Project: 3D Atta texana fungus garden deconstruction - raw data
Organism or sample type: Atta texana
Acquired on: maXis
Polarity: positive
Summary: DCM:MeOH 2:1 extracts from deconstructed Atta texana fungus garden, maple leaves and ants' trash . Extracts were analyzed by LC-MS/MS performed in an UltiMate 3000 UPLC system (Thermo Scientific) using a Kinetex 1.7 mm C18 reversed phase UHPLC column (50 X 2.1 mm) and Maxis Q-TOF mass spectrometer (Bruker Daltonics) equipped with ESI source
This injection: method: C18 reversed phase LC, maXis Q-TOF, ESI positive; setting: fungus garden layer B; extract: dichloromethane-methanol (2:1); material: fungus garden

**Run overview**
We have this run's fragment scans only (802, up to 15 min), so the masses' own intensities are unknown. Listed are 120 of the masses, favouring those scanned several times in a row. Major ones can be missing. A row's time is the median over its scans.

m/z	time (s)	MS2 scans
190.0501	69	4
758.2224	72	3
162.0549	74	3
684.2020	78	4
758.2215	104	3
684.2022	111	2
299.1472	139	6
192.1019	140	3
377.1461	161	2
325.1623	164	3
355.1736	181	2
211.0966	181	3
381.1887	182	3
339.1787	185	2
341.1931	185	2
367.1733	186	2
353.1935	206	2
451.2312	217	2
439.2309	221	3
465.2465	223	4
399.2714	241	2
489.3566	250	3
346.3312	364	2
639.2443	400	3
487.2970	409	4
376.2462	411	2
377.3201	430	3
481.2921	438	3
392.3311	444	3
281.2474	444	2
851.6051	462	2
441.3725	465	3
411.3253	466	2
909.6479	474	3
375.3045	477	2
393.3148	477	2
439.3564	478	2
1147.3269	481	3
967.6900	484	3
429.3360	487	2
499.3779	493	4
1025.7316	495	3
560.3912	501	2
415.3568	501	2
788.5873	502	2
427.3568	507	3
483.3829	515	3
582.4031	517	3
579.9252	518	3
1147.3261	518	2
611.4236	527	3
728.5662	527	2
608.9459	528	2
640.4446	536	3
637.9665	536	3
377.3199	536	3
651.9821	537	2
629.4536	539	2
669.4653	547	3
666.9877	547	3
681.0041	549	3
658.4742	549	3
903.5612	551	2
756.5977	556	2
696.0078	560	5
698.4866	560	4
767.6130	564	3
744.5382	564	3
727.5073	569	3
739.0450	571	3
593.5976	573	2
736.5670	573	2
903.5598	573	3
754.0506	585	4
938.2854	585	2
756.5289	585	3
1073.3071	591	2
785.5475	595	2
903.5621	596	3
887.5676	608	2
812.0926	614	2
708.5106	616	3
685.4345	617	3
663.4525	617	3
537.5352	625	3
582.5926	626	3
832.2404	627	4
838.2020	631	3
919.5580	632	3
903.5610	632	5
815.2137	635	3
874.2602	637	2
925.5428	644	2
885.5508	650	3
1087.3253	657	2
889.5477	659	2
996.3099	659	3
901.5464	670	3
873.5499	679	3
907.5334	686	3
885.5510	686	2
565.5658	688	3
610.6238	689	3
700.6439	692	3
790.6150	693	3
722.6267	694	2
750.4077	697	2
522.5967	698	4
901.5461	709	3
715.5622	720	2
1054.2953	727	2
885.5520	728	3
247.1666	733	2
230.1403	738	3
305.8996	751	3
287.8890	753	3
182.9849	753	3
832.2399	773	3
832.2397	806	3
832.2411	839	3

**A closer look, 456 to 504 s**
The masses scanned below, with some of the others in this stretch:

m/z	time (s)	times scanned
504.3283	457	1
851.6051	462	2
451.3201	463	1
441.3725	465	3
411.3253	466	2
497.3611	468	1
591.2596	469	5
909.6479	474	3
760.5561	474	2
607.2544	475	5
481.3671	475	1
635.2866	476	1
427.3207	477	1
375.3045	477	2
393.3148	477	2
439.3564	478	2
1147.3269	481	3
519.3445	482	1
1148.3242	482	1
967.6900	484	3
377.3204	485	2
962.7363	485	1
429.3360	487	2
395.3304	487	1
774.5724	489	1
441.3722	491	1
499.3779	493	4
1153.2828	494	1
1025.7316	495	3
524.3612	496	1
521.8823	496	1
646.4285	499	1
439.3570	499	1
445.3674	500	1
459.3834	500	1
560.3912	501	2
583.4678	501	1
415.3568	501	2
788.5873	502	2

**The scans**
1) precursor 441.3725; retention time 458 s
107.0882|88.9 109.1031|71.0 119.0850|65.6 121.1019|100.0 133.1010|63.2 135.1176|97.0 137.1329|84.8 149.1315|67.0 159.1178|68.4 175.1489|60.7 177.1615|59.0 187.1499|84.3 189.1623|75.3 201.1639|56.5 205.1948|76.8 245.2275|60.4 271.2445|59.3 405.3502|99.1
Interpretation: The ion is C30H49O2+. A better scan would help confirm this.
Peak formulas, by exact mass:
- 405.3502 C30H45+ loss of 2 H2O
- 205.1948 C15H25+
- 201.1639 C15H21+
- 175.1489 C13H19+
- 149.1315 C11H17+
- 137.1329 C10H17+
- 135.1176 C10H15+
- 133.1010 C10H13+
- 121.1019 C9H13+
- 119.0850 C9H11+

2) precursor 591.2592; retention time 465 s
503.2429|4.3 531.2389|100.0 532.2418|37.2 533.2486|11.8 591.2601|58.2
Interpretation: Best ion formula, uncertain: C35H35N4O5+. A better scan would help confirm this.
Peak formulas, by exact mass:
- 591.2601 C35H35N4O5+ (precursor)
- 531.2389 C33H31N4O3+ loss of C2H4O2
- 503.2429 C32H31N4O2+ loss of C3H4O3

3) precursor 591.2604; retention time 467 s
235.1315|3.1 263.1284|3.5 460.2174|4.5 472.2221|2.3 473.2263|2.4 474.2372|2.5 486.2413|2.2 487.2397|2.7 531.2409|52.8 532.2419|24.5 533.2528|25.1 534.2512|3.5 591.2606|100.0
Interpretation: Best ion formula, uncertain: C35H35N4O5+. A better scan would help confirm this.
Peak formulas, by exact mass:
- 591.2606 C35H35N4O5+ (precursor)
- 533.2528 C33H33N4O3+ loss of C2H2O2
- 531.2409 C33H31N4O3+ loss of C2H4O2
- 487.2397 C33H31N2O2+ loss of C2H4N2O3
- 486.2413 C34H32NO2+ loss of CH3N3O3
- 472.2221 C28H30N3O4+ loss of C7H5NO

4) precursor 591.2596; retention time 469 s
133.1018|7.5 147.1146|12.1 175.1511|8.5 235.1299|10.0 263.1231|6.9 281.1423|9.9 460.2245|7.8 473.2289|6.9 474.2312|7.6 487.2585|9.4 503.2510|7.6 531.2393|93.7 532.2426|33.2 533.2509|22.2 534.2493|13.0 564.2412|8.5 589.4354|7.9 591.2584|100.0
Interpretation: Ion C35H35N4O5+, likely [M+H]+ of C35H34N4O5; structure open. A better scan would help confirm this.
Peak formulas, by exact mass:
- 591.2584 C35H35N4O5+ (precursor)
- 534.2493 C34H34N2O4+•
- 531.2393 C33H31N4O3+ loss of C2H4O2
- 133.1018 C10H13+

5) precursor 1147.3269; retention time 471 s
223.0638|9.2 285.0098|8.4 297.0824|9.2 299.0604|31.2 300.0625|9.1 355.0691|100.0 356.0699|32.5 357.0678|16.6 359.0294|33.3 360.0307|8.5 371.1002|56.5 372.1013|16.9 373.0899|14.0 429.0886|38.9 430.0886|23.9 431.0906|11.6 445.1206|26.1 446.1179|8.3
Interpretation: Likely siloxane background ion.

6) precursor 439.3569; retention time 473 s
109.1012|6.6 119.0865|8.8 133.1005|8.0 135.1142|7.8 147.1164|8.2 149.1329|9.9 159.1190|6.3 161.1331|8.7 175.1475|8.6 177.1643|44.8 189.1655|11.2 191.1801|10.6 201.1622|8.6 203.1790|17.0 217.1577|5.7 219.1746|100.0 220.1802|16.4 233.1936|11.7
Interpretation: Ion C30H47O2+, likely [M+H]+ of C30H46O2; structure open. Class: Prenol lipids.
Peak formulas, by exact mass:
- 219.1746 C15H23O+
- 217.1577 C15H21O+
- 203.1790 C15H23+
- 191.1801 C14H23+
- 177.1643 C13H21+
- 175.1475 C13H19+
- 161.1331 C12H17+
- 149.1329 C11H17+
- 147.1164 C11H15+
- 133.1005 C10H13+
- 109.1012 C8H13+

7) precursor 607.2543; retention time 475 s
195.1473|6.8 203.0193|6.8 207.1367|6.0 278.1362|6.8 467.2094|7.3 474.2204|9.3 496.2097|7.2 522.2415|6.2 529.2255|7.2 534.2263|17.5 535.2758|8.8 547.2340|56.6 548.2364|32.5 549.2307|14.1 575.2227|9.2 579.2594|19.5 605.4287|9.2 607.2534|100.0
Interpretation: Best ion formula, uncertain: C35H35N4O6+. A better scan would help confirm this.
Peak formulas, by exact mass:
- 607.2534 C35H35N4O6+ (precursor)
- 579.2594 C34H35N4O5+ loss of CO
- 547.2340 C33H31N4O4+ loss of C2H4O2
- 534.2263 C34H32NO5+ loss of CH3N3O
- 529.2255 C33H29N4O3+ loss of C2H6O3
- 474.2204 C33H30O3+•
- 278.1362 C13H18N4O3+•

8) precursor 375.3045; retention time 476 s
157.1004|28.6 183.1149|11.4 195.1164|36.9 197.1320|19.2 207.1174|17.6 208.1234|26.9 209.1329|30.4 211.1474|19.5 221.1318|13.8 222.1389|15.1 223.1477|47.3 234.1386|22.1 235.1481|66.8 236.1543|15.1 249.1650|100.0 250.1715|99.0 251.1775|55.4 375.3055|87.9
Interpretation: Best ion formula, uncertain: C28H39+. A better scan would help confirm this.
Peak formulas, by exact mass:
- 375.3055 C28H39+ (precursor)
- 250.1715 C19H22+•
- 235.1481 C18H19+ loss of C10H20
- 223.1477 C17H19+ loss of C11H20
- 221.1318 C17H17+ loss of C11H22
- 211.1474 C16H19+ loss of C12H20
- 209.1329 C16H17+ loss of C12H22
- 208.1234 C16H16+•
- 207.1174 C16H15+ loss of C12H24
- 197.1320 C15H17+ loss of C13H22
- 195.1164 C15H15+ loss of C13H24
- 157.1004 C12H13+

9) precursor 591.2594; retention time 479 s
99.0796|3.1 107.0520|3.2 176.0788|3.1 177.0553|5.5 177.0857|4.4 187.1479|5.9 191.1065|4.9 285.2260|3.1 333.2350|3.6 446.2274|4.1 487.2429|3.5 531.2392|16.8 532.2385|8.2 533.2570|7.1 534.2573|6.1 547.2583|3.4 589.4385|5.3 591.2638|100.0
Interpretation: Mass differences fit C2H4O2 to 531.2392.

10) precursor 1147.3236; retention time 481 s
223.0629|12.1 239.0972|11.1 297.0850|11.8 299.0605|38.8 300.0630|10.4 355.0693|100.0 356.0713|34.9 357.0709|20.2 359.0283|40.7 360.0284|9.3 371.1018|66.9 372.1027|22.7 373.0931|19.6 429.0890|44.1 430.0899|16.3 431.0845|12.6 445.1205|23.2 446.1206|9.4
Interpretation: Likely siloxane background ion.

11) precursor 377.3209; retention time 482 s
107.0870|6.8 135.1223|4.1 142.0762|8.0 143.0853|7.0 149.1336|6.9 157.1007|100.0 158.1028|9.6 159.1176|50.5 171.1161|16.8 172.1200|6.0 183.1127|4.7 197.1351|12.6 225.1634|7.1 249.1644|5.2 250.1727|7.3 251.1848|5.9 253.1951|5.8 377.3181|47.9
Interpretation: Best ion formula, uncertain: C28H41+. A better scan would help confirm this.
Peak formulas, by exact mass:
- 377.3181 C28H41+ (precursor)
- 253.1951 C19H25+ loss of C9H16
- 249.1644 C19H21+ loss of C9H20
- 225.1634 C17H21+ loss of C11H20
- 171.1161 C13H15+
- 159.1176 C12H15+
- 157.1007 C12H13+
- 143.0853 C11H11+

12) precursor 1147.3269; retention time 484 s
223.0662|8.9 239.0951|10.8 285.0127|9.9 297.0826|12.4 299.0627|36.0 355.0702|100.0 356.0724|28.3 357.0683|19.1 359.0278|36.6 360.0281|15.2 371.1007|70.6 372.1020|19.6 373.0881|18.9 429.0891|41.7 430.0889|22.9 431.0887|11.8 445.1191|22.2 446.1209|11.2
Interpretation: Likely siloxane background ion.

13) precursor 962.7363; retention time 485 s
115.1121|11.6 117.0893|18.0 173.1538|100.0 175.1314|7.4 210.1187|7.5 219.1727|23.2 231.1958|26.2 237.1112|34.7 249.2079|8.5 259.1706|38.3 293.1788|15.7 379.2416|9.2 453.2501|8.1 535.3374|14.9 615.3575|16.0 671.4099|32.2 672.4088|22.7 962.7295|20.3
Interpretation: By mass alone: 173.1538 C10H21O2+, 115.1121 C7H15O+.

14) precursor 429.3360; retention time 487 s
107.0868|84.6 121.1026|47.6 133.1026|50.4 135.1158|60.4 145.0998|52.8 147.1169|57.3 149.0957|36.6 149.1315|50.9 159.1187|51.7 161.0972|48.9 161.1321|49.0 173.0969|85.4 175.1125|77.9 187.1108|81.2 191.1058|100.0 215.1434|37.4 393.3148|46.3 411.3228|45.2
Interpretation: The ion is C28H45O3+. A better scan would help confirm this.
Peak formulas, by exact mass:
- 393.3148 C28H41O+ loss of 2 H2O
- 215.1434 C15H19O+
- 191.1058 C12H15O2+
- 187.1108 C13H15O+
- 175.1125 C12H15O+
- 173.0969 C12H13O+
- 161.1321 C12H17+
- 149.1315 C11H17+
- 149.0957 C10H13O+
- 147.1169 C11H15+
- 135.1158 C10H15+
Structure candidates for C28H44O3 [M+H]+, most likely first:
- Ergosterol peroxide, CC(C)C(C)C=CC(C)C1CCC2C1(C)CCC1C23C=CC2(CC(O)CCC12C)OO3 (0.22)
- 3beta,5alpha-dihydroxyergosta-7,22-dien-6-one, CC(C)C(C)C=CC(C)C1CCC2C3=CC(=O)C4(O)CC(O)CCC4(C)C3CCC21C (0.20)
- Ananstrep C, CC(C)C(C)C=CC(C)C1CCC2C3=C(CCC21C)C1(C)CCC(O)CC12OC2C3O (0.06)
- none of these (0.52)

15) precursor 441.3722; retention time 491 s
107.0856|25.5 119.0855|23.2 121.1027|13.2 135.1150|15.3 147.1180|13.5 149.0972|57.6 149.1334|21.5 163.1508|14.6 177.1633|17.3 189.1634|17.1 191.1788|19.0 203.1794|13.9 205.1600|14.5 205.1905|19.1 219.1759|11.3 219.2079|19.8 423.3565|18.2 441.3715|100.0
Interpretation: The ion is C30H49O2+.

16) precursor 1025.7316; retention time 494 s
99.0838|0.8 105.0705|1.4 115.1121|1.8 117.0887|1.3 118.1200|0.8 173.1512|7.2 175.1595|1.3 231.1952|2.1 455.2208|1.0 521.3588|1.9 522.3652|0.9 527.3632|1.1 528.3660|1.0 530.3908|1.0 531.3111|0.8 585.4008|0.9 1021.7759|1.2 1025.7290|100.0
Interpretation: By mass alone: 115.1121 C7H15O+, 105.0705 C8H9+.

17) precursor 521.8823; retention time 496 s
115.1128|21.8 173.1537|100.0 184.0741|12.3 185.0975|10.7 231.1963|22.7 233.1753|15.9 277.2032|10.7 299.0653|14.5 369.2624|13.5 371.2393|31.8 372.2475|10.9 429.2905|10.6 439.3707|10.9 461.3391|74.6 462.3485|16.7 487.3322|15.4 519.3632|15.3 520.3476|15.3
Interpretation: By mass alone: 173.1537 C10H21O2+.

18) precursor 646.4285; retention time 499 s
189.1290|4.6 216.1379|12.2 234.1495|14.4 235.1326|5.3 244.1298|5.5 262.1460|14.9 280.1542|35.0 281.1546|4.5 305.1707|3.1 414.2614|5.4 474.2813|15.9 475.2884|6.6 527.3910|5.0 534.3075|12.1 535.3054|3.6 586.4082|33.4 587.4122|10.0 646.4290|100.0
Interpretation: Best ion formula, uncertain: C35H61NNaO8+.
Peak formulas, by exact mass:
- 646.4290 C35H61NNaO8+ (precursor)
- 586.4082 C33H57NNaO6+ loss of C2H4O2
- 475.2884 C25H42NNaO6+•
- 474.2813 C25H41NNaO6+ loss of C10H20O2
- 414.2614 C23H37NNaO4+
- 305.1707 C16H26NaO4+
- 280.1542 C15H22NO4+
- 244.1298 C13H19NNaO2+
- 235.1326 C14H19O3+
- 234.1495 C14H20NO2+
- 216.1379 C14H18NO+

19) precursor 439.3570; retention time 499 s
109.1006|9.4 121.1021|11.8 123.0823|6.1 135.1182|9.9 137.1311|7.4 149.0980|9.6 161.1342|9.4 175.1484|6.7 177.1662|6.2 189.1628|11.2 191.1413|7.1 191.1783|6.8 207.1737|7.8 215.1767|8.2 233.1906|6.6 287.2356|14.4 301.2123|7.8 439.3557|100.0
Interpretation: The ion is C30H47O2+. A better scan would help confirm this.

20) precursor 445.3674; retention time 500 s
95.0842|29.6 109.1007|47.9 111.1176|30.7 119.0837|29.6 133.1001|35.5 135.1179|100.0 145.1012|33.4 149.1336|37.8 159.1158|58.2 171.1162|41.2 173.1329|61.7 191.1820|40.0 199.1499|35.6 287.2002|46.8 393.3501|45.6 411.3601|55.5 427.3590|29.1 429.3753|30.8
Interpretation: The ion is C29H49O3+. A better scan would help confirm this.

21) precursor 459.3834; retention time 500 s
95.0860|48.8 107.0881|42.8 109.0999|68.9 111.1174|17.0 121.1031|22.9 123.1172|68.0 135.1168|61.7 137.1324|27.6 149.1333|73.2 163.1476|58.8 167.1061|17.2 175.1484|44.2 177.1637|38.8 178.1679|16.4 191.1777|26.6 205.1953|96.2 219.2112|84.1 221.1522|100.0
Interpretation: Ion C30H51O3+, likely [M+H]+ of C30H50O3; structure open.
Peak formulas, by exact mass:
- 219.2112 C16H27+
- 205.1953 C15H25+
- 177.1637 C13H21+
- 175.1484 C13H19+
- 167.1061 C10H15O2+
- 163.1476 C12H19+
- 149.1333 C11H17+
- 137.1324 C10H17+
- 135.1168 C10H15+
- 123.1172 C9H15+
- 111.1174 C8H15+
- 95.0860 C7H11+

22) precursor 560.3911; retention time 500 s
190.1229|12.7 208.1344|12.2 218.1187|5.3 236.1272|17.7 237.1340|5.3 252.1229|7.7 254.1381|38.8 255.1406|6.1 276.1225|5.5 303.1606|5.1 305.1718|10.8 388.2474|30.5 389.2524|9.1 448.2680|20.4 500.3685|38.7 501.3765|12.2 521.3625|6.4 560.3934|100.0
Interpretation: Ion C31H55NNaO6+, likely [M+Na]+ of C31H55NO6; structure open.
Peak formulas, by exact mass:
- 560.3934 C31H55NNaO6+ (precursor)
- 501.3765 C29H52NNaO4+•
- 500.3685 C29H51NNaO4+ loss of C2H4O2
- 448.2680 C23H39NNaO6+ loss of C8H16
- 388.2474 C21H35NNaO4+ loss of C10H20O2
- 305.1718 C16H26NaO4+
- 276.1225 C15H18NO4+
- 254.1381 C13H20NO4+
- 252.1229 C13H18NO4+
- 237.1340 C10H21O6+
- 236.1272 C13H18NO3+
- 190.1229 C12H16NO+

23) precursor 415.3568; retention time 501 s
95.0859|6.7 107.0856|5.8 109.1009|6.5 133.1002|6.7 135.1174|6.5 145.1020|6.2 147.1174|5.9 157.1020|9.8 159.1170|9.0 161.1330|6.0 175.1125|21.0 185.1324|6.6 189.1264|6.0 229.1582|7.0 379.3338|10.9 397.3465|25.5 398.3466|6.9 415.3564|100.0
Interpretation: Ion C28H47O2+, likely [M+H]+ of C28H46O2; structure open. Class: Steroids and steroid derivatives.
Peak formulas, by exact mass:
- 415.3564 C28H47O2+ (precursor)
- 397.3465 C28H45O+ loss of H2O
- 379.3338 C28H43+ loss of 2 H2O
- 229.1582 C16H21O+ loss of C12H26O
- 189.1264 C13H17O+
- 185.1324 C14H17+
- 175.1125 C12H15O+
- 161.1330 C12H17+
- 159.1170 C12H15+
- 157.1020 C12H13+
- 147.1174 C11H15+
- 145.1020 C11H13+
- 135.1174 C10H15+
- 133.1002 C10H13+
- 109.1009 C8H13+
- 107.0856 C8H11+
- 95.0859 C7H11+
Structure candidates for C28H46O2 [M+H]+, most likely first:
- CC(C)C(C)CCC(C)C1CCC2C3C(C=O)=C4CC(O)CCC4(C)C3CCC12C (0.17)
- 7-Ketocampesterol, CC(C)C(C)CCC(C)C1CCC2C3C(=O)C=C4CC(O)CCC4(C)C3CCC12C (0.12)
- CCC(CCCC1CCC2C3C(=O)C=C4CC(O)CCC4(C)C3CCC12C)C(C)C (0.03)
- none of these (0.68)

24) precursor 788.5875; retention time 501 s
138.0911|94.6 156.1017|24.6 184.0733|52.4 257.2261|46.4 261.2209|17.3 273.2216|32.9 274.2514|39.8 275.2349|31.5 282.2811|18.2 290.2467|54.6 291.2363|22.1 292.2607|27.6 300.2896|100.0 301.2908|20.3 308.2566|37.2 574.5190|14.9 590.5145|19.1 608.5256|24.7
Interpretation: Mass differences fit C6H12O6 to 608.5256. By mass alone: 156.1017 C8H14NO2+.

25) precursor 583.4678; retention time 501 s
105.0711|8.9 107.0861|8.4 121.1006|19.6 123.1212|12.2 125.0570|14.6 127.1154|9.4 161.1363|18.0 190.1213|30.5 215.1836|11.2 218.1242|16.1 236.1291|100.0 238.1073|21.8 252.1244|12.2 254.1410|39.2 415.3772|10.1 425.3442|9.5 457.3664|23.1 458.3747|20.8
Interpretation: By mass alone: 121.1006 C9H13+, 107.0861 C8H11+.

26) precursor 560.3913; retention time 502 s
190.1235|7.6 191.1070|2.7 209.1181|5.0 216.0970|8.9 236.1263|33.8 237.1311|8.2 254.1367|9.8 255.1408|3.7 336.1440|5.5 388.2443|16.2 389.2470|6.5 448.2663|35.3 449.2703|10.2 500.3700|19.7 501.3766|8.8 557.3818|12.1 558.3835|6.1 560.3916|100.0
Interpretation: Ion C31H55NNaO6+, likely [M+Na]+ of C31H55NO6; structure open.
Peak formulas, by exact mass:
- 560.3916 C31H55NNaO6+ (precursor)
- 501.3766 C29H52NNaO4+•
- 500.3700 C29H51NNaO4+ loss of C2H4O2
- 448.2663 C23H39NNaO6+ loss of C8H16
- 388.2443 C21H35NNaO4+ loss of C10H20O2
- 254.1367 C11H21NNaO4+
- 236.1263 C11H19NNaO3+
- 209.1181 C12H17O3+
- 191.1070 C12H15O2+
- 190.1235 C12H16NO+

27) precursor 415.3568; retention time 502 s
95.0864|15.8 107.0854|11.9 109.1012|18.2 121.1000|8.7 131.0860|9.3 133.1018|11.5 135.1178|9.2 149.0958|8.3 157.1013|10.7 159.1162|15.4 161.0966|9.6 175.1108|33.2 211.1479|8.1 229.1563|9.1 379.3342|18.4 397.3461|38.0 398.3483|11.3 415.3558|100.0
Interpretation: Ion C28H47O2+, likely [M+H]+ of C28H46O2; structure open. Class: Steroids and steroid derivatives.
Peak formulas, by exact mass:
- 415.3558 C28H47O2+ (precursor)
- 397.3461 C28H45O+ loss of H2O
- 379.3342 C28H43+ loss of 2 H2O
- 211.1479 C16H19+
- 175.1108 C12H15O+
- 161.0966 C11H13O+
- 159.1162 C12H15+
- 157.1013 C12H13+
- 149.0958 C10H13O+
- 133.1018 C10H13+
- 131.0860 C10H11+
- 109.1012 C8H13+
- 107.0854 C8H11+
- 95.0864 C7H11+
Structure candidates for C28H46O2 [M+H]+, most likely first:
- CC(C)C(C)CCC(C)C1CCC2C3C(C=O)=C4CC(O)CCC4(C)C3CCC12C (0.17)
- 7-Ketocampesterol, CC(C)C(C)CCC(C)C1CCC2C3C(=O)C=C4CC(O)CCC4(C)C3CCC12C (0.12)
- CCC(CCCC1CCC2C3C(=O)C=C4CC(O)CCC4(C)C3CCC12C)C(C)C (0.03)
- none of these (0.68)

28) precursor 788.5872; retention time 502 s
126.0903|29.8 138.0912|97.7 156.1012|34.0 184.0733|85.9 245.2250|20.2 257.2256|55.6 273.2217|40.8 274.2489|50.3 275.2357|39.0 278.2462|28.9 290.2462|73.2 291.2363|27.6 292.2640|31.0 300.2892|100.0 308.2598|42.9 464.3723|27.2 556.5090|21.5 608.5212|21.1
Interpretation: By mass alone: 138.0912 C8H12NO+.

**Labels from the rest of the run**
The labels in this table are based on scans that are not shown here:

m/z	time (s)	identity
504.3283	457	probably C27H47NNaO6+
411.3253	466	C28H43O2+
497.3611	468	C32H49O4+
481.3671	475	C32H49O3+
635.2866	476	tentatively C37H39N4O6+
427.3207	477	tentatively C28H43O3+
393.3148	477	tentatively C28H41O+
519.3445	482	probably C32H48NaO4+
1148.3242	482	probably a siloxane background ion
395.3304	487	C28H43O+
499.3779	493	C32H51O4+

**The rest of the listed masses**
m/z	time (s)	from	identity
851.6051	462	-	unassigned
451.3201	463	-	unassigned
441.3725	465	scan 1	probably C30H49O2+
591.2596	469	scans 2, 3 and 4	probably C35H34N4O5 [M+H]+
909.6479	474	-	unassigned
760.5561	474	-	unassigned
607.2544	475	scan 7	tentatively C35H35N4O6+
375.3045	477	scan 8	tentatively C28H39+
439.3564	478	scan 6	probably C30H46O2 [M+H]+
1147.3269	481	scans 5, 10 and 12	probably a siloxane background ion
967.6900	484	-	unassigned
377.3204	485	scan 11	tentatively C28H41+
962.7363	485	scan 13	unassigned
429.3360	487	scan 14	probably C28H45O3+
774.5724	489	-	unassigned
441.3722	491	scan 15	probably C30H49O2+
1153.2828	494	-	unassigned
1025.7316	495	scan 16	unassigned
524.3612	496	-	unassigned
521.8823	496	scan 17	unassigned
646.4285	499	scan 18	tentatively C35H61NNaO8+
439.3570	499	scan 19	probably C30H47O2+
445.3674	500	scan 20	probably C29H49O3+
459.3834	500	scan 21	probably C30H50O3 [M+H]+
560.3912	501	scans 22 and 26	probably C31H55NO6 [M+Na]+
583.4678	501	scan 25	unassigned
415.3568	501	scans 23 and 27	probably C28H46O2 [M+H]+
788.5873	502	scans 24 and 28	unassigned